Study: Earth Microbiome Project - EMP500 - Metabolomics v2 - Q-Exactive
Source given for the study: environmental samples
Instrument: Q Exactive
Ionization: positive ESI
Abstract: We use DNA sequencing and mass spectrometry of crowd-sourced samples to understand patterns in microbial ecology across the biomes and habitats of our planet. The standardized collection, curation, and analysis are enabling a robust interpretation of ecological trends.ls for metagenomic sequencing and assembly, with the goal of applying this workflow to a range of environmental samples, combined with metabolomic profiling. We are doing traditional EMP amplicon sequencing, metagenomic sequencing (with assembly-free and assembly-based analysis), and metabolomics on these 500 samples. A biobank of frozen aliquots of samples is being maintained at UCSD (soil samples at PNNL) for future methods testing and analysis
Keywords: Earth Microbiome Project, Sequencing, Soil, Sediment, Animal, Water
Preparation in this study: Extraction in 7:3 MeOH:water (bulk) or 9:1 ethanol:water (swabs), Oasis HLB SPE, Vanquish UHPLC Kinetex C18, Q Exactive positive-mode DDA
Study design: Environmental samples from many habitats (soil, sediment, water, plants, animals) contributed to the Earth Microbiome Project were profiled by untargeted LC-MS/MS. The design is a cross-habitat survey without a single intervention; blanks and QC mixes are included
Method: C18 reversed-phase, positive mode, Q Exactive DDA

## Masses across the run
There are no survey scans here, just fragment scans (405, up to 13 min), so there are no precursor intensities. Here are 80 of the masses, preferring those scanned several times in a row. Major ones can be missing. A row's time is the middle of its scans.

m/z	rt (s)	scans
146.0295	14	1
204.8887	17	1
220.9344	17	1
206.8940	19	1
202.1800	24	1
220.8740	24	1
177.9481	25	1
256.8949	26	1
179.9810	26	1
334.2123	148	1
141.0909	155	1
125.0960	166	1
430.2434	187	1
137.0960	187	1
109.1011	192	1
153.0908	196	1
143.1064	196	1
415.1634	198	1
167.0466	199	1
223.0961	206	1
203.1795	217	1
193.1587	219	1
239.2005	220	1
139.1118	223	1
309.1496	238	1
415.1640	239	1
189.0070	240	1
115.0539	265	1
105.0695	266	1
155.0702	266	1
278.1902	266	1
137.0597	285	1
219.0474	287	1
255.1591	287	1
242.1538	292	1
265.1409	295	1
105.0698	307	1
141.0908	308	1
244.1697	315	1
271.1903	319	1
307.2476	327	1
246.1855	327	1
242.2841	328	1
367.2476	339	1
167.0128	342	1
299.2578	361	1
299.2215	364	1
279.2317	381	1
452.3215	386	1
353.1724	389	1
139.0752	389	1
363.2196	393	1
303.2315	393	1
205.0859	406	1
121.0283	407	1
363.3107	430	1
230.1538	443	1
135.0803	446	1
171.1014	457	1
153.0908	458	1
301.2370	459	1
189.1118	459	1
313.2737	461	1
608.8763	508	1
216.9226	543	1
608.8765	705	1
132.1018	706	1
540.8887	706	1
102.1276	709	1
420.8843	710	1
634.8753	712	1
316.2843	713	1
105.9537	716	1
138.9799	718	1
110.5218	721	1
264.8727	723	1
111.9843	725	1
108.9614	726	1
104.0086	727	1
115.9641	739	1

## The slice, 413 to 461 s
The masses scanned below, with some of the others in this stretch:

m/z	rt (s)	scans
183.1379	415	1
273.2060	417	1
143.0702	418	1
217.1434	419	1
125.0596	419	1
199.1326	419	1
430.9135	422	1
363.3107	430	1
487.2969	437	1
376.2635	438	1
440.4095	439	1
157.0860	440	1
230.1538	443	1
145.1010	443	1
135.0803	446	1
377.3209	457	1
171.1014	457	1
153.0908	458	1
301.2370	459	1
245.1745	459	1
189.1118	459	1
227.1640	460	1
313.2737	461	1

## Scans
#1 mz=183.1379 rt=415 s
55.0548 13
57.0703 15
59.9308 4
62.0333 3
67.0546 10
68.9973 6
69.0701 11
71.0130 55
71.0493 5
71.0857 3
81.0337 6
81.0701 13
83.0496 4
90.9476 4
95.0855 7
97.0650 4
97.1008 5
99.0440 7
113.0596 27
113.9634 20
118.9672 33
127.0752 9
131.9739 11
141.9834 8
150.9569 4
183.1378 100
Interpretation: C11H19O2+; most likely C11H18O2 as [M+H]+. No structure assigned. Confidence 0.91.
Peak formulas, by exact mass:
183.1378 C11H19O2+ (precursor)
127.0752 C7H11O2+ (C4H8 lost)
113.0596 C6H9O2+ (C5H10 lost)
99.0440 C5H7O2+ (C6H12 lost)
97.1008 C7H13+ (C4H6O2 lost)
97.0650 C6H9O+ (C5H10O lost)
95.0855 C7H11+ (C4H8O2 lost)
83.0496 C5H7O+
81.0701 C6H9+
81.0337 C5H5O+
71.0857 C5H11+
71.0493 C4H7O+
71.0130 C3H3O2+
69.0701 C5H9+
68.9973 C3HO2+
67.0546 C5H7+
57.0703 C4H9+
55.0548 C4H7+
Structure candidates for C11H18O2 [M+H]+, most likely first:
2-hexyl-2,3-dihydropyran-4-one, CCCCCCC1CC(=O)C=CO1: 0.18
4-hexyl-3-hydroxycyclopent-2-en-1-one, CCCCCCC1CC(=O)C=C1O: 0.04
3-methyl-2-pentyl-2,3-dihydropyran-4-one, CCCCCC1OC=CC(=O)C1C: 0.04
2-methyl-2-pentyl-3H-pyran-4-one, CCCCCC1(C)CC(=O)C=CO1: 0.04
something else: 0.70

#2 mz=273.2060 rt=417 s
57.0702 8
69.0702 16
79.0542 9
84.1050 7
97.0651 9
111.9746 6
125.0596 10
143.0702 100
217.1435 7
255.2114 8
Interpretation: C15H29O4+; most likely C15H28O4 as [M+H]+. No structure assigned. Confidence 0.97. Class: Fatty Acyls.
Peak formulas, by exact mass:
217.1435 C11H21O4+ (C4H8 lost)
143.0702 C7H11O3+
125.0596 C7H9O2+
97.0651 C6H9O+
79.0542 C6H7+
69.0702 C5H9+
57.0702 C4H9+
Structure candidates for C15H28O4 [M+H]+, most likely first:
dibutyl heptanedioate, CCCCOC(=O)CCCCCC(=O)OCCCC: 0.21
something else: 0.79

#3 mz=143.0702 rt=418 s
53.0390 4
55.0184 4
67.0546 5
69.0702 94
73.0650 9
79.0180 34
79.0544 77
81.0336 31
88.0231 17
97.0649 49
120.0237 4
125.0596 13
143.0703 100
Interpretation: Composition C7H11O3+; not identified further. Confidence 1.00.
Peak formulas, by exact mass:
143.0703 C7H11O3+ (precursor)
125.0596 C7H9O2+ (H2O lost)
97.0649 C6H9O+ (CH2O2 lost)
81.0336 C5H5O+ (C2H6O2 lost)
79.0544 C6H7+ (CH2O2 + H2O lost)
79.0180 C5H3O+
73.0650 C4H9O+ (C3H2O2 lost)
69.0702 C5H9+ (C2H2O3 lost)
67.0546 C5H7+ (C2H4O3 lost)
55.0184 C3H3O+ (C4H8O2 lost)
53.0390 C4H5+ (C3H6O3 lost)

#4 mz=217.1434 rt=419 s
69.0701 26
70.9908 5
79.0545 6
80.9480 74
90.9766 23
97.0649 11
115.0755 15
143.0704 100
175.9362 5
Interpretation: C11H21O4+; most likely C11H20O4 as [M+H]+. No structure assigned. Confidence 0.93.
Peak formulas, by exact mass:
143.0704 C7H11O3+ (C4H10O lost)
115.0755 C6H11O2+
97.0649 C6H9O+
79.0545 C6H7+
69.0701 C5H9+

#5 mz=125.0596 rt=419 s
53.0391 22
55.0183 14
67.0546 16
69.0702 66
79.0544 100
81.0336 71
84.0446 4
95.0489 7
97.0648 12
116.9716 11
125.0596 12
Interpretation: Composition C7H9O2+; not identified further. Confidence 1.00.
Peak formulas, by exact mass:
125.0596 C7H9O2+ (precursor)
97.0648 C6H9O+ (CO lost)
95.0489 C6H7O+ (CH2O lost)
81.0336 C5H5O+ (C2H4O lost)
79.0544 C6H7+ (CH2O2 lost)
69.0702 C5H9+ (C2O2 lost)
67.0546 C5H7+ (C2H2O2 lost)
55.0183 C3H3O+ (C4H6O lost)
53.0391 C4H5+ (C3H4O2 lost)

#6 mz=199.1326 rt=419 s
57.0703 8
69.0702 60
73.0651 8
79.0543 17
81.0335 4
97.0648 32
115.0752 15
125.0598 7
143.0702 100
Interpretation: Comes out with scan 4, and together they fit one molecule, C11H20O4, as [M+H]+ there and [M+H-H2O]+ here. So this ion is probably C11H19O3+.
Peak formulas, by exact mass:
143.0702 C7H11O3+ (C4H8 lost)
125.0598 C7H9O2+ (C4H10O lost)
115.0752 C6H11O2+ (C5H8O lost)
97.0648 C6H9O+
81.0335 C5H5O+
79.0543 C6H7+
73.0651 C4H9O+
69.0702 C5H9+
57.0703 C4H9+

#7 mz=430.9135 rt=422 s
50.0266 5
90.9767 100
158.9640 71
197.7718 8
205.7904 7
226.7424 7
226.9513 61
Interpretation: Reads as salt cluster ion. Confidence 0.84.

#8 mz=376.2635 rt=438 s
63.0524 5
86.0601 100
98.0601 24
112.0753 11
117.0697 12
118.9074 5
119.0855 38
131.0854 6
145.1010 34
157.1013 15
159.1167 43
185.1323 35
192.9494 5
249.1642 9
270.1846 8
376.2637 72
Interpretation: Tentative composition C26H34NO+. Confidence 0.58.
Peak formulas, by exact mass:
376.2637 C26H34NO+ (precursor)
270.1846 C18H24NO+
249.1642 C19H21+
185.1323 C14H17+
159.1167 C12H15+
157.1013 C12H13+
145.1010 C11H13+
131.0854 C10H11+
119.0855 C9H11+
117.0697 C9H9+
112.0753 C6H10NO+
98.0601 C5H8NO+
86.0601 C4H8NO+

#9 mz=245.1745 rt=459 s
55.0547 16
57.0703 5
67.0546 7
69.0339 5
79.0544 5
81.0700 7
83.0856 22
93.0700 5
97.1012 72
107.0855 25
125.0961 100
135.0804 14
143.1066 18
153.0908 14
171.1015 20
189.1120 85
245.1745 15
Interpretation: Composition C13H25O4+; not identified further. Confidence 1.00. Class: Fatty Acyls.
Peak formulas, by exact mass:
245.1745 C13H25O4+ (precursor)
189.1120 C9H17O4+ (C4H8 lost)
171.1015 C9H15O3+ (C4H10O lost)
143.1066 C8H15O2+
125.0961 C8H13O+
107.0855 C8H11+
97.1012 C7H13+
93.0700 C7H9+
83.0856 C6H11+
81.0700 C6H9+
79.0544 C6H7+
69.0339 C4H5O+
67.0546 C5H7+
57.0703 C4H9+
55.0547 C4H7+

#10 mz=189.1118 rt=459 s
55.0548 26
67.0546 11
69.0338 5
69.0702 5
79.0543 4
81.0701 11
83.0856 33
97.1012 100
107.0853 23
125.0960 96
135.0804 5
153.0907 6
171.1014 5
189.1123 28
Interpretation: Composition C9H17O4+; not identified further. Confidence 1.00. Class: Fatty Acyls.
Peak formulas, by exact mass:
189.1123 C9H17O4+ (precursor)
171.1014 C9H15O3+ (H2O lost)
153.0907 C9H13O2+ (2 H2O lost)
135.0804 C9H11O+ (3 H2O lost)
125.0960 C8H13O+ (CH2O2 + H2O lost)
107.0853 C8H11+
97.1012 C7H13+ (C2H4O4 lost)
83.0856 C6H11+
81.0701 C6H9+
79.0543 C6H7+
69.0702 C5H9+
69.0338 C4H5O+
67.0546 C5H7+
55.0548 C4H7+

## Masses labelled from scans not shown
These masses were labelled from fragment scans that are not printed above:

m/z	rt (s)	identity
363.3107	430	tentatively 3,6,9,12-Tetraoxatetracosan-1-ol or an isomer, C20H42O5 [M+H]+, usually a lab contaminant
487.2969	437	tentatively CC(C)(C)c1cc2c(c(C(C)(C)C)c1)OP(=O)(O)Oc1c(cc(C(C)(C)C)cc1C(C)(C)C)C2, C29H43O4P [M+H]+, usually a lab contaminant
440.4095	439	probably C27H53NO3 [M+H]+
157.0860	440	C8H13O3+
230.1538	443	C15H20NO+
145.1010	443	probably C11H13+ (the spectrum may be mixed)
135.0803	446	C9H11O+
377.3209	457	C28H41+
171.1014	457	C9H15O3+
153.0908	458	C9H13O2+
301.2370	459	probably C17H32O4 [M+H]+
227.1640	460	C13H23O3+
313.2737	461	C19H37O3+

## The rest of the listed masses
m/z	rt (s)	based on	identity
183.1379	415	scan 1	probably C11H18O2 [M+H]+
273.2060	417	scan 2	probably C15H28O4 [M+H]+
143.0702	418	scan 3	C7H11O3+
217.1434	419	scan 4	probably C11H20O4 [M+H]+
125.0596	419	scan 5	C7H9O2+
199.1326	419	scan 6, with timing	probably [M+H-H2O]+ of the molecule that gives 217.1434 (C11H20O4)
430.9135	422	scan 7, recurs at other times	probably a salt cluster ion (perhaps background, or a peak's tail)
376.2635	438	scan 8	tentatively C26H34NO+
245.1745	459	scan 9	C13H25O4+
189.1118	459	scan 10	C9H17O4+

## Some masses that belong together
- At 419 s, 2 masses probably come from one molecule, C11H20O4: 217.1434 [M+H]+ and 199.1326 [M+H-H2O]+.